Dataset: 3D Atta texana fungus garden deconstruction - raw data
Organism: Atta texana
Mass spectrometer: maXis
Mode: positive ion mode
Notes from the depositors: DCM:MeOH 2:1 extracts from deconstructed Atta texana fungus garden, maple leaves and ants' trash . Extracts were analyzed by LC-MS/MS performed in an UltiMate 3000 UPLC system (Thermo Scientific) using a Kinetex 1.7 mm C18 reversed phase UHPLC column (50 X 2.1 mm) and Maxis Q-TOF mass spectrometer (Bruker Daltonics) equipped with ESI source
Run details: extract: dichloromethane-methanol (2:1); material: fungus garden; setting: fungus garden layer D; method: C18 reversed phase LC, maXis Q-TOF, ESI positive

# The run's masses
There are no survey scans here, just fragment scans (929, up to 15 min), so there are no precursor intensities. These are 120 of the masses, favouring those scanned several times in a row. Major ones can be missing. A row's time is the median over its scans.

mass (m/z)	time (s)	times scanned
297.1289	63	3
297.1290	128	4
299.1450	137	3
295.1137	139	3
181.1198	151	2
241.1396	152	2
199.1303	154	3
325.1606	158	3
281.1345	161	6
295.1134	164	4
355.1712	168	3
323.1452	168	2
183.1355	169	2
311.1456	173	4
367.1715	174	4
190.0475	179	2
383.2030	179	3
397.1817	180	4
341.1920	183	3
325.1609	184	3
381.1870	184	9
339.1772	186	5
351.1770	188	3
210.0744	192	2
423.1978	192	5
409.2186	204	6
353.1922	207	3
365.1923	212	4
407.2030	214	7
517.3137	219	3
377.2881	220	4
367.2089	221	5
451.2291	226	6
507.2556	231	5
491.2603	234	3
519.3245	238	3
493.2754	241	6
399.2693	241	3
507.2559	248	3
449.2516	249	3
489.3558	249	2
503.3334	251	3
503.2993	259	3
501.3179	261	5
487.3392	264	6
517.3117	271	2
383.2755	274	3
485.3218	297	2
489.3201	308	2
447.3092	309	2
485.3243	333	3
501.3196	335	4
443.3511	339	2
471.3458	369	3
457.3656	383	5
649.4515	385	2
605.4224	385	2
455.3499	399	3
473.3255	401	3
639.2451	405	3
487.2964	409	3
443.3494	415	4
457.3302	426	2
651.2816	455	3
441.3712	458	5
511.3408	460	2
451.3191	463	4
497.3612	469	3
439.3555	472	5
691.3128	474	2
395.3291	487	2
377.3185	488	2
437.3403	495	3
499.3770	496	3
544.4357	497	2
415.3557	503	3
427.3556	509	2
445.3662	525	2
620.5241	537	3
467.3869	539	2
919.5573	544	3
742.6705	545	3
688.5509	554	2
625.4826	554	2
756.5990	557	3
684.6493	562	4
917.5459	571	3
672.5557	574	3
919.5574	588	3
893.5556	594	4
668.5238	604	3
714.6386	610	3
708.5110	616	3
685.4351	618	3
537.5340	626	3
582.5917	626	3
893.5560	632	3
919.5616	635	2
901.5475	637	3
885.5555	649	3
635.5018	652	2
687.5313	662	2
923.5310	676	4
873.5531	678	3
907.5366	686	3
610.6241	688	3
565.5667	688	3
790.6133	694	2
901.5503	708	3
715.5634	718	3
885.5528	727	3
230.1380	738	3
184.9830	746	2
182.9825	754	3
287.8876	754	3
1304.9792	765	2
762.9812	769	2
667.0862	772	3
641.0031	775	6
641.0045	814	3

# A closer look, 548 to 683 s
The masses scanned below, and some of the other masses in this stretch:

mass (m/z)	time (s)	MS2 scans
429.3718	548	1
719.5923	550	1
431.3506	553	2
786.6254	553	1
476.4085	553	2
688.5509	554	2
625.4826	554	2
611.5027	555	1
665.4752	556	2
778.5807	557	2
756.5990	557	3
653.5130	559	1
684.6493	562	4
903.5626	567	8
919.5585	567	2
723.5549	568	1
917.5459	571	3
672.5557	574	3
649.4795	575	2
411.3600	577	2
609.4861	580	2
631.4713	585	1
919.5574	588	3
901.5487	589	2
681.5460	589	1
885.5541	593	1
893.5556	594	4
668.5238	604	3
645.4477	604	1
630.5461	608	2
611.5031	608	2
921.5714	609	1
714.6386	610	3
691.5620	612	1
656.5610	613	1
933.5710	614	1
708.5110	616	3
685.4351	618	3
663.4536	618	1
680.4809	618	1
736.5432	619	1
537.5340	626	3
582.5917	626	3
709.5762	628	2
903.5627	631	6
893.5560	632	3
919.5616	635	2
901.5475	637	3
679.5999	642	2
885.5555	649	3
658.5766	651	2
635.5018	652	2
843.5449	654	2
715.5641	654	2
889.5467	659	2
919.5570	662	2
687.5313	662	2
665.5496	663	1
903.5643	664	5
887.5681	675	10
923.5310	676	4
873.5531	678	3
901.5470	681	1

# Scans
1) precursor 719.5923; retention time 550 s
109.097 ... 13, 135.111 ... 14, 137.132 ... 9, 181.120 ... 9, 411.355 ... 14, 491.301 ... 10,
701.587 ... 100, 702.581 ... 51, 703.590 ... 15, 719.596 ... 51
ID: Small ions: 137.132 C10H17+.

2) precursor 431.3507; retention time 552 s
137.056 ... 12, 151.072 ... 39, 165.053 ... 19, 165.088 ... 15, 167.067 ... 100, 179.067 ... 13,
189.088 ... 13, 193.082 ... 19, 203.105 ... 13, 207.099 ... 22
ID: Tentative composition C28H47O3+. This scan alone may not settle the call. Much of the strong signal is not assigned to this ion.

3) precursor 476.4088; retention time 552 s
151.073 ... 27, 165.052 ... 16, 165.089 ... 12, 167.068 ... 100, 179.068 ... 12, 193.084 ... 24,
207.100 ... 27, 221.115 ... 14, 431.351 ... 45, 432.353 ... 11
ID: Tentative composition C30H54NO3+. This scan alone may not settle the call. Much of the strong signal is not assigned to this ion.

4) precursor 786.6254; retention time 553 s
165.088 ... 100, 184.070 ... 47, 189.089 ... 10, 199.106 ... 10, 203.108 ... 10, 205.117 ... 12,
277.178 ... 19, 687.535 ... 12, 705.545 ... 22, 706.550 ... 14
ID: Not annotated.

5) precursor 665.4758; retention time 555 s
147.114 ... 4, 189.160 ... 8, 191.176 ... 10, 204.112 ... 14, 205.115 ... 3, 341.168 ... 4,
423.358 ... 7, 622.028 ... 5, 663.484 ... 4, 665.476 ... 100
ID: Tentative composition C40H66NaO6+. This scan alone may not settle the call. Confidence 0.69.
Fragment ions: 423.358 = C28H48NaO+ | 665.476 = C40H66NaO6+ (precursor)

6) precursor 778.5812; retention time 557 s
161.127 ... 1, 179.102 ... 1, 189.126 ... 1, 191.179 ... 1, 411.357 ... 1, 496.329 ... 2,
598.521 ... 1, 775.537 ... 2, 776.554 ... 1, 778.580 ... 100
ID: Tentative composition C43H81NNaO9+. This scan alone may not settle the call.

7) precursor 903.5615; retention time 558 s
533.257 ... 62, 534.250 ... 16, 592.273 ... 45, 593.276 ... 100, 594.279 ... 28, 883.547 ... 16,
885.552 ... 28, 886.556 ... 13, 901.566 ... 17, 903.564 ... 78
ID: Tentative composition C55H75N4O7+. Confidence 0.63.
Fragment ions: 533.257 = C35H35NO4+• | 593.276 = C35H37N4O5+ | 885.552 = C55H73N4O6+ (H2O lost) | 903.564 = C55H75N4O7+ (precursor)

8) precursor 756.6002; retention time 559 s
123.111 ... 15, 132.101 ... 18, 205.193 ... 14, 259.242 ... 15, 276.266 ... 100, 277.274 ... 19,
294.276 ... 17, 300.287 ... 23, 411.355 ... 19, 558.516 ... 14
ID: Tentative composition C43H82NO9+. This scan alone may not settle the call.

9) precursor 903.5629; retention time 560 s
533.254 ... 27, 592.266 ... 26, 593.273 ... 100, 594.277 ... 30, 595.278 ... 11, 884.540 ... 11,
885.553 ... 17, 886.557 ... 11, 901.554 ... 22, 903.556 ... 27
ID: Tentative composition C55H75N4O7+. Confidence 0.63.
Fragment ions: 592.266 = C37H38NO6+ | 593.273 = C35H37N4O5+ | 884.540 = C55H72N4O6+• | 885.553 = C55H73N4O6+ (H2O lost) | 886.557 = C55H74N4O6+•

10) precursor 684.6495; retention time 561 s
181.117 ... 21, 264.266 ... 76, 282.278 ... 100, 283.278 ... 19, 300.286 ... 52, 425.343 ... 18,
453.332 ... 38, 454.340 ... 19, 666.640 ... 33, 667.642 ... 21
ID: The ion is C42H86NO5+. This scan alone may not settle the call.

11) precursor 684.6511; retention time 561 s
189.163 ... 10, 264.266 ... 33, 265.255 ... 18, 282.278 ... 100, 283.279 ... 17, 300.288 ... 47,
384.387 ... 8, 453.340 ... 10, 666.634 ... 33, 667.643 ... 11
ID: A weak lead: Cer 42:0;O4, C42H85NO5, [M+H]+. This scan alone may not settle the call. Confidence 0.68.
Fragment ions: 282.278 = C18H36NO+ | 300.288 = C18H38NO2+

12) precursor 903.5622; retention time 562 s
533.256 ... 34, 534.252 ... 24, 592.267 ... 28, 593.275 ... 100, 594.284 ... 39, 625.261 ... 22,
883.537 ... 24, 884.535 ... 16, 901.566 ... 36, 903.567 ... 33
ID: C55H75N4O7+; most likely C55H74N4O7 as [M+H]+. No structure assigned. Confidence 0.89. Class: Tetrapyrroles and derivatives.
Fragment ions: 533.256 = C33H33N4O3+ | 534.252 = C34H34N2O4+• | 592.267 = C37H38NO6+ | 593.275 = C35H37N4O5+ | 594.284 = C37H40NO6+ | 903.567 = C55H75N4O7+ (precursor)

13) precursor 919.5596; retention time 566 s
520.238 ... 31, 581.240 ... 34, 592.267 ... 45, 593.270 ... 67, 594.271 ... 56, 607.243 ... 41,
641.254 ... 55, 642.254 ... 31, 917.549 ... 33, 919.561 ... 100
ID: C55H75N4O8+; most likely C55H74N4O8 as [M+H]+. No structure assigned. Confidence 0.76.
Fragment ions: 581.240 = C33H33N4O6+ | 593.270 = C32H39N3O8+• | 607.243 = C36H35N2O7+ | 919.561 = C55H75N4O8+ (precursor)

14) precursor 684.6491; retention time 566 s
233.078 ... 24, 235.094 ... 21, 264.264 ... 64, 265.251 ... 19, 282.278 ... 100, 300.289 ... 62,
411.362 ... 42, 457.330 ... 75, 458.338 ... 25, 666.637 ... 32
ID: Probably Cer 42:0;O4, C42H85NO5, as [M+H]+. Much of the strong signal is not assigned to this ion.

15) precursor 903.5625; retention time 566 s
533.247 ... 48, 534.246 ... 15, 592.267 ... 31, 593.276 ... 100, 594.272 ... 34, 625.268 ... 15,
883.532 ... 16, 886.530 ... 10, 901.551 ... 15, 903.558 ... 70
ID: C55H75N4O7+; most likely C55H74N4O7 as [M+H]+. No structure assigned. Confidence 0.87. Class: Tetrapyrroles and derivatives.
Fragment ions: 534.246 = C31H36NO7+ | 592.267 = C37H38NO6+ | 593.276 = C35H37N4O5+ | 594.272 = C36H38N2O6+• | 625.268 = C35H37N4O7+

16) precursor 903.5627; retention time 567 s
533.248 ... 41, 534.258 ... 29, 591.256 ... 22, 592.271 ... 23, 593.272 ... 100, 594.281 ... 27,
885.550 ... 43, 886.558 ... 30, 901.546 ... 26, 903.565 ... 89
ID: C55H75N4O7+; most likely C55H74N4O7 as [M+H]+. No structure assigned. Confidence 0.76. Class: Tetrapyrroles and derivatives.
Fragment ions: 534.258 = C30H36N3O6+ | 592.271 = C37H38NO6+ | 593.272 = C35H37N4O5+ | 594.281 = C35H38N4O5+• | 885.550 = C55H73N4O6+ (H2O lost) | 886.558 = C55H74N4O6+• | 903.565 = C55H75N4O7+ (precursor)

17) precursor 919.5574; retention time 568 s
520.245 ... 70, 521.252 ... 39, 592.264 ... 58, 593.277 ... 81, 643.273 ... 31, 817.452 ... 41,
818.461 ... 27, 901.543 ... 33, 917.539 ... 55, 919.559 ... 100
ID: C55H75N4O8+; most likely C55H74N4O8 as [M+H]+. No structure assigned. This scan alone may not settle the call. Confidence 0.72.
Fragment ions: 592.264 = C32H38N3O8+ | 593.277 = C35H37N4O5+ | 643.273 = C35H39N4O8+ | 817.452 = C49H61N4O7+ | 818.461 = C51H64NO8+ | 901.543 = C55H73N4O7+ (H2O lost) | 919.559 = C55H75N4O8+ (precursor)

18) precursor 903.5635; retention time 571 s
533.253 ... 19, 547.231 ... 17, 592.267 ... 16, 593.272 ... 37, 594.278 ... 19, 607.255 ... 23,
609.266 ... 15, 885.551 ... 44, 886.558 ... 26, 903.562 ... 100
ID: C55H75N4O7+; most likely C55H74N4O7 as [M+H]+. No structure assigned. Confidence 0.78. Class: Tetrapyrroles and derivatives.
Fragment ions: 592.267 = C37H38NO6+ | 593.272 = C35H37N4O5+ | 607.255 = C35H35N4O6+ | 885.551 = C55H73N4O6+ (H2O lost) | 886.558 = C55H74N4O6+• | 903.562 = C55H75N4O7+ (precursor)

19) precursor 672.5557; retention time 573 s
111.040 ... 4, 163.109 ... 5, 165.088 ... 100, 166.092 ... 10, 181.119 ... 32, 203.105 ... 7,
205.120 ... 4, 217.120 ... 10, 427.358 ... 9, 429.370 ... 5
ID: Tentative composition C42H74NO5+. This scan alone may not settle the call. Much of the strong signal is not assigned to this ion.

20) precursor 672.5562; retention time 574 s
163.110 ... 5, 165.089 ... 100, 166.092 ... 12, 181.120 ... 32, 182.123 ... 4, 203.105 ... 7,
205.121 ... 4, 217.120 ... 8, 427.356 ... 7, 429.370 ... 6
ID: Tentative composition C42H74NO5+. This scan alone may not settle the call. Much of the strong signal is not assigned to this ion.

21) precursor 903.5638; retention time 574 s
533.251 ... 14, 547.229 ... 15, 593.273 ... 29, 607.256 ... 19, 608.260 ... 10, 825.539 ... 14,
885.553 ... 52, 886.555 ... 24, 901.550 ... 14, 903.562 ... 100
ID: C55H75N4O7+; most likely C55H74N4O7 as [M+H]+. No structure assigned. Confidence 0.80. Class: Tetrapyrroles and derivatives.
Fragment ions: 533.251 = C32H37O7+ | 547.229 = C30H33N3O7+• | 593.273 = C35H37N4O5+ | 607.256 = C35H35N4O6+ | 608.260 = C35H36N4O6+• | 825.539 = C51H73N2O7+ (C4H2N2 lost) | 885.553 = C55H73N4O6+ (H2O lost) | 903.562 = C55H75N4O7+ (precursor)

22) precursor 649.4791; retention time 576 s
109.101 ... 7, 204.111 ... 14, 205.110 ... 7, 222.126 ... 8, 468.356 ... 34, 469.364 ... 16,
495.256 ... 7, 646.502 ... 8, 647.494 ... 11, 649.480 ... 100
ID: Small ions: 109.101 C8H13+.

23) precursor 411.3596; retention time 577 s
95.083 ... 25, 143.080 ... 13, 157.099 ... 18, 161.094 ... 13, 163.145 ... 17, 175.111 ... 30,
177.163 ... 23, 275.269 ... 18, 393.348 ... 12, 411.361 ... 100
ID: Tentative composition C29H47O+. This scan alone may not settle the call.

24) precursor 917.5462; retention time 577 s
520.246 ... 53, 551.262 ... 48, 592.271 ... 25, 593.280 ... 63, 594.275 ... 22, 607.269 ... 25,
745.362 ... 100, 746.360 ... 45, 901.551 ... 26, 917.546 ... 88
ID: Not annotated.

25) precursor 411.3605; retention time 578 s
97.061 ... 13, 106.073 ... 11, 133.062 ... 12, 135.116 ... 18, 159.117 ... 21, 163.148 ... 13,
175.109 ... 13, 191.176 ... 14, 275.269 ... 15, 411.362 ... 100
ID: Tentative composition C29H47O+.

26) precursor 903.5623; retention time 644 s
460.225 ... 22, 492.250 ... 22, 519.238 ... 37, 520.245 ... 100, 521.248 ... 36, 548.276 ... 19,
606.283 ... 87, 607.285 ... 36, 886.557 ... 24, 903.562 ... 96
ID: C55H75N4O7+; most likely C55H74N4O7 as [M+H]+. No structure assigned. This scan alone may not settle the call. Confidence 0.75.
Fragment ions: 492.250 = C28H34N3O5+ | 606.283 = C38H40NO6+ | 886.557 = C55H74N4O6+• | 903.562 = C55H75N4O7+ (precursor)

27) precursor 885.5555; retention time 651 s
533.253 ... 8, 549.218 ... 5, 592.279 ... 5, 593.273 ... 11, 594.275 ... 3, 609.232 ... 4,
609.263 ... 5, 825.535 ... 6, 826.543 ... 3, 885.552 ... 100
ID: Tentative composition C55H73N4O6+. Confidence 0.78. Class: Tetrapyrroles and derivatives. This scan alone may not settle the call.
Structure candidates for C55H72N4O6 [M+H]+, most likely first: CC=C1c2cc3[nH]c4c(c3C)C(=O)C(C(=O)OC)=c4c3nc(cc4[nH]c(cc(n2)C1C)c(=C(C)O)c4C)C(C)C3CCC(=O)OCC=C(C)CCCC(C)CCCC(C)CCC=C(C)C: 0.11 | CCC1c2cc3[nH]c4c(c3C)C(=O)C(C(=O)OC)=c4c3nc(cc4[nH]c(cc(n2)C1C)c(=C(C)O)c4C)C(C)C3CCC(=O)OCC=C(C)CCCC(C)CCC=C(C)CCC=C(C)C: 0.08 | CC=C1c2cc3[nH]c4c(c5nc(cc6[nH]c(cc(n2)C1C)c(C(C)=O)c6C)C(C)C5CCC(=O)OCC=C(C)CCCC(C)CCCC(C)CCC=C(C)C)C(C(=O)OC)=C(O)c4c3C: 0.05 | Pheophytin-b, C=Cc1c(C)c2cc3nc(c4c5[nH]c(cc6nc(cc1[nH]2)C(C=O)=C6CC)c(C)c5C(=O)C4C(=O)OC)C(CCC(=O)OCC=C(C)CCCC(C)CCCC(C)CCCC(C)C)C3C: 0.03 | something else: 0.73
Fragment ions: 533.253 = C33H33N4O3+ | 592.279 = C36H38N3O5+ | 593.273 = C35H37N4O5+ | 825.535 = C53H69N4O4+ (C2H4O2 lost) | 885.552 = C55H73N4O6+ (precursor)

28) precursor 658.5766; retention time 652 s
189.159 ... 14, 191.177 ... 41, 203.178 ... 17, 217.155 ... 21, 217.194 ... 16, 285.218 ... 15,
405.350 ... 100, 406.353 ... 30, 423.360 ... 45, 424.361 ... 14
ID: Tentative composition C42H76NO4+. This scan alone may not settle the call. Much of the strong signal is not assigned to this ion.

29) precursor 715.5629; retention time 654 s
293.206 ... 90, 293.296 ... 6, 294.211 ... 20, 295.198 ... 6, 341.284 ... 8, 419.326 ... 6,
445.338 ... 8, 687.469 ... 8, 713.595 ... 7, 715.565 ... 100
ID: Tentative composition C46H76NaO4+. This scan alone may not settle the call.

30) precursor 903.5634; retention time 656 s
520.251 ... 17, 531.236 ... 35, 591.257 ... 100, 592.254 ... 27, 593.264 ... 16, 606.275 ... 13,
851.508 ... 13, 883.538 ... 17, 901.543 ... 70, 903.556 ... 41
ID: C55H75N4O7+; most likely C55H74N4O7 as [M+H]+. No structure assigned. This scan alone may not settle the call. Confidence 0.77.
Fragment ions: 591.257 = C35H35N4O5+ | 592.254 = C36H36N2O6+• | 606.275 = C37H38N2O6+• | 851.508 = C54H67N4O5+ | 903.556 = C55H75N4O7+ (precursor)

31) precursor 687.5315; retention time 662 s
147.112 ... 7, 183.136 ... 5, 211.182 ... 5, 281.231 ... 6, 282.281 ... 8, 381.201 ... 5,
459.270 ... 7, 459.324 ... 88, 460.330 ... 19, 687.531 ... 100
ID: C44H72NaO4+; most likely C44H72O4 as [M+Na]+. No structure assigned. This ion alone may not settle the call. Confidence 0.73.
Fragment ions: 183.136 = C9H20NaO2+ | 459.324 = C30H44NaO2+ | 687.531 = C44H72NaO4+ (precursor)

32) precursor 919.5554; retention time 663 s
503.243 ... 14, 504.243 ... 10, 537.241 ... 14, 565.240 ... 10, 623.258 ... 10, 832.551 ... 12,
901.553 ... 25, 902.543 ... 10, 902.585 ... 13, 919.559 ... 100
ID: C55H75N4O8+; most likely C55H74N4O8 as [M+H]+. No structure assigned. This scan alone may not settle the call. Confidence 0.74.
Structure candidates for C55H74N4O8 [M+H]+, most likely first: C=CC1=C(C)C2=NC1=CC1=NC(=C(CC)C1=CO)C=C1N=C(C(C(=O)O)=C1C)C(C(O)(O)C(C)=O)=C1NC(=C2)C(C)C1CCC(=O)OCC=C(C)CCCC(C)CCCC(C)CCCC(C)C: 0.22 | CCc1c(C=O)c2cc3[nH]c(cc4nc(c5c6nc(cc1[nH]2)C(C)=C6C(=O)C5C(=O)OC)C(CCC(=O)OCC=C(C)CCCC(C)CCCC(C)CCCC(C)C)C4C)c(C)c3C(O)CO (in silico): 0.03 | something else: 0.75
Fragment ions: 504.243 = C36H30N3+ | 565.240 = C30H35N3O8+• | 919.559 = C55H75N4O8+ (precursor)

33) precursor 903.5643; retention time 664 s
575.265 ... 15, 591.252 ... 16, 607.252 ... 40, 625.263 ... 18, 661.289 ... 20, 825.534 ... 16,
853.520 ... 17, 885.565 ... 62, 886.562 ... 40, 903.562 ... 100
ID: Tentative composition C55H75N4O7+. This scan alone may not settle the call. Confidence 0.72.
Fragment ions: 575.265 = C35H35N4O4+ | 607.252 = C35H35N4O6+ | 625.263 = C35H37N4O7+ | 661.289 = C40H41N2O7+ | 825.534 = C53H69N4O4+ (C2H6O3 lost) | 886.562 = C55H74N4O6+• | 903.562 = C55H75N4O7+ (precursor)

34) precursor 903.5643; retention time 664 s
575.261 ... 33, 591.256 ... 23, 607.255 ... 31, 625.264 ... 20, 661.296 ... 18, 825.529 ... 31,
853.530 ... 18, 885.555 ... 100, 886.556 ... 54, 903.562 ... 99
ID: Tentative composition C55H75N4O7+. This scan alone may not settle the call. Confidence 0.71.
Fragment ions: 575.261 = C32H37N3O7+• | 607.255 = C35H35N4O6+ | 625.264 = C35H37N4O7+ | 825.529 = C53H69N4O4+ (C2H6O3 lost) | 885.555 = C55H73N4O6+ (H2O lost) | 886.556 = C55H74N4O6+• | 903.562 = C55H75N4O7+ (precursor)

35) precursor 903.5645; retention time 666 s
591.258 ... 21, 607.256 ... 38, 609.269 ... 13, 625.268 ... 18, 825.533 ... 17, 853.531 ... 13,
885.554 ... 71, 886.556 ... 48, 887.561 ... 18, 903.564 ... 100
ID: C55H75N4O7+; most likely C55H74N4O7 as [M+H]+. No structure assigned. Confidence 0.83. Class: Tetrapyrroles and derivatives.
Structure candidates for C55H74N4O7 [M+H]+, most likely first: C=Cc1c(C)c2cc3nc(c4c5nc(cc6[nH]c(cc1[nH]2)c(C)c6CC)C(C)=C5C(=O)OC4(O)C(=O)OC)C(CCC(=O)OCC=C(C)CCCC(C)CCCC(C)CCCC(C)C)C3C: 0.18 | C=Cc1c(C)c2cc3nc(c4c5[nH]c(cc6nc(cc1[nH]2)C(CO)=C6CC)c(C)c5C(=O)C4(O)C(=O)OC)C(CCC(=O)OCC=C(C)CCCC(C)CCCC(C)CCCC(C)C)C3C (in silico): 0.03 | something else: 0.79
Fragment ions: 591.258 = C35H35N4O5+ | 607.256 = C35H35N4O6+ | 609.269 = C35H37N4O6+ | 625.268 = C35H37N4O7+ | 825.533 = C53H69N4O4+ (C2H6O3 lost) | 885.554 = C55H73N4O6+ (H2O lost) | 886.556 = C55H74N4O6+• | 903.564 = C55H75N4O7+ (precursor)

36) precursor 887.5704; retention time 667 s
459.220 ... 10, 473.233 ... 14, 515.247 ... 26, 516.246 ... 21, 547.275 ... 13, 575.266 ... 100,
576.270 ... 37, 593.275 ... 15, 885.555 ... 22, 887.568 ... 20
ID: Tentative composition C55H75N4O6+. This scan alone may not settle the call. Confidence 0.75.
Fragment ions: 515.247 = C35H33NO3+• | 516.246 = C30H34N3O5+ | 575.266 = C35H35N4O4+ | 593.275 = C35H37N4O5+ | 887.568 = C55H75N4O6+ (precursor)

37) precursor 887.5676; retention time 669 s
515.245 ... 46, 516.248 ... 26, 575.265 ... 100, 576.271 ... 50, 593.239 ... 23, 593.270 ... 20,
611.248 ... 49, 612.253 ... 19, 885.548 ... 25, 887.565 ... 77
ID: Tentative composition C55H75N4O6+. Confidence 0.79. Class: Tetrapyrroles and derivatives. This scan alone may not settle the call.
Fragment ions: 515.245 = C33H31N4O2+ | 516.248 = C30H34N3O5+ | 575.265 = C35H35N4O4+ | 593.239 = C34H33N4O6+ | 887.565 = C55H75N4O6+ (precursor)

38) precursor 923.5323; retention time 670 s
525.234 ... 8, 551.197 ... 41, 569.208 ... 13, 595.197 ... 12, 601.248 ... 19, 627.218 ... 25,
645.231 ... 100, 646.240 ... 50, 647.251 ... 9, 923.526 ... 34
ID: Tentative composition C55H72N4NaO7+. This scan alone may not settle the call. Confidence 0.66.
Fragment ions: 551.197 = C34H28N2NaO4+ | 569.208 = C36H29N2O5+ | 595.197 = C34H28N4NaO5+ | 601.248 = C38H35NO6+• | 627.218 = C35H32N4NaO6+ | 647.251 = C37H35N4O7+ | 923.526 = C55H72N4NaO7+ (precursor)

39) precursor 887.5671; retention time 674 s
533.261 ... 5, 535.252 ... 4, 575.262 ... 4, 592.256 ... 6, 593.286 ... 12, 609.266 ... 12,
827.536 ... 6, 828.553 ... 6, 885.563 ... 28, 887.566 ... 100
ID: Tentative composition C55H75N4O6+.

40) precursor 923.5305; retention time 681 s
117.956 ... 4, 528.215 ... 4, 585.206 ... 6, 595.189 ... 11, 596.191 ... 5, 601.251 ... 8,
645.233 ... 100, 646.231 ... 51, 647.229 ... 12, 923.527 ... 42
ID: Tentative composition C55H72N4NaO7+. This scan alone may not settle the call.

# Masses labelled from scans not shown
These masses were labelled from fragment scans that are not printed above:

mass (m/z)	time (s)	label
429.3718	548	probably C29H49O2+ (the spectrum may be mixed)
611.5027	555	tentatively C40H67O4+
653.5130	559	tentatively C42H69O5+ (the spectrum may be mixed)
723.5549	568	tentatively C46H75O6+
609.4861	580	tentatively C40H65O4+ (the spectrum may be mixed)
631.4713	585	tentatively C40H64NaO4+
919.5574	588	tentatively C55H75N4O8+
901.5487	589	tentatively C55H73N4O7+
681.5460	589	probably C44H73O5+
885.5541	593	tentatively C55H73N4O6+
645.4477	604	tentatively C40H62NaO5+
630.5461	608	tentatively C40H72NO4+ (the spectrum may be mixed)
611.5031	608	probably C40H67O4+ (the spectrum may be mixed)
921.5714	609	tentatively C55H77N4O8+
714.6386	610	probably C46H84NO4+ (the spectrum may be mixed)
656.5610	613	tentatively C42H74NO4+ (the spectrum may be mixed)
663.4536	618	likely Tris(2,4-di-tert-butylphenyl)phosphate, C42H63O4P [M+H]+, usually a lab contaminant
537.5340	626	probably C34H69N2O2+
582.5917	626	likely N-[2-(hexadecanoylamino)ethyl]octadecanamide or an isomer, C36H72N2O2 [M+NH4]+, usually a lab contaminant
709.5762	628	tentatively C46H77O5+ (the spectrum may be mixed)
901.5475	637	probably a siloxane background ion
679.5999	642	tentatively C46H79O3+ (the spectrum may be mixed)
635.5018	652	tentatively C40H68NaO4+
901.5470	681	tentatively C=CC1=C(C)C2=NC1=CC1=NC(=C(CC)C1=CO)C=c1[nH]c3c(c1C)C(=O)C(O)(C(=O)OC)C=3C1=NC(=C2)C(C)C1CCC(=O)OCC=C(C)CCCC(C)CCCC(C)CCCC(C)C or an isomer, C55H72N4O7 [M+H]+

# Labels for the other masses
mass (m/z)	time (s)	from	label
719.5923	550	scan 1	no label
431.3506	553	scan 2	tentatively C28H47O3+ (the spectrum may be mixed)
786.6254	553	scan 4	no label
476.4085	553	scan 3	tentatively C30H54NO3+ (the spectrum may be mixed)
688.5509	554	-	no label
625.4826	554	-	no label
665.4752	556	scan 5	tentatively C40H66NaO6+
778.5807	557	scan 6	tentatively C43H81NNaO9+
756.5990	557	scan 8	tentatively C43H82NO9+
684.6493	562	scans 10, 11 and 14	likely Cer 42:0;O4, C42H85NO5 [M+H]+ (the spectrum may be mixed)
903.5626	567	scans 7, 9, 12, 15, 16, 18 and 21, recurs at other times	probably C55H74N4O7 [M+H]+ (perhaps background, or a peak's tail)
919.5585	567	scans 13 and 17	probably C55H74N4O8 [M+H]+
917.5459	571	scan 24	no label
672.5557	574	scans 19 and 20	tentatively C42H74NO5+ (the spectrum may be mixed)
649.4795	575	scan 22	no label
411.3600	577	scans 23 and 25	tentatively C29H47O+
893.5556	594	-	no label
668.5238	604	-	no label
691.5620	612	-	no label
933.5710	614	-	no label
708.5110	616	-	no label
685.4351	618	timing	probably [M+Na]+ of the molecule that gives 663.4536 (likely Tris(2,4-di-tert-butylphenyl)phosphate), usually a lab contaminant
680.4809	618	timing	probably [M+NH4]+ of the molecule that gives 663.4536 (likely Tris(2,4-di-tert-butylphenyl)phosphate), usually a lab contaminant
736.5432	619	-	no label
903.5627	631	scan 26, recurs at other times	probably C55H74N4O7 [M+H]+ (perhaps background, or a peak's tail)
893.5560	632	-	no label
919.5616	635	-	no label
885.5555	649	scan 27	tentatively C55H73N4O6+
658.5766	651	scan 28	tentatively C42H76NO4+ (the spectrum may be mixed)
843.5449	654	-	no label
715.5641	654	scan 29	tentatively C46H76NaO4+
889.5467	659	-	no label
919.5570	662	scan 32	probably C55H74N4O8 [M+H]+
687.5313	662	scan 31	probably C44H72O4 [M+Na]+
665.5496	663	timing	probably [M+H]+ of the molecule that gives 687.5313 (C44H72O4)
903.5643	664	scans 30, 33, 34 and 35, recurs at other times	probably C55H74N4O7 [M+H]+ (perhaps background, or a peak's tail)
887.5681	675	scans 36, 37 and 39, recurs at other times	tentatively C55H75N4O6+ (perhaps background, or a peak's tail)
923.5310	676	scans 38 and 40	tentatively C55H72N4NaO7+
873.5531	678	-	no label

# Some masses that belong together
- At 618 s, 3 masses probably come from one molecule, likely Tris(2,4-di-tert-butylphenyl)phosphate (C42H63O4P), usually a lab contaminant: 663.4536 [M+H]+, 685.4351 [M+Na]+ and 680.4809 [M+NH4]+.
- At 662 s, 2 masses probably come from one molecule, C44H72O4: 687.5313 [M+Na]+ and 665.5496 [M+H]+.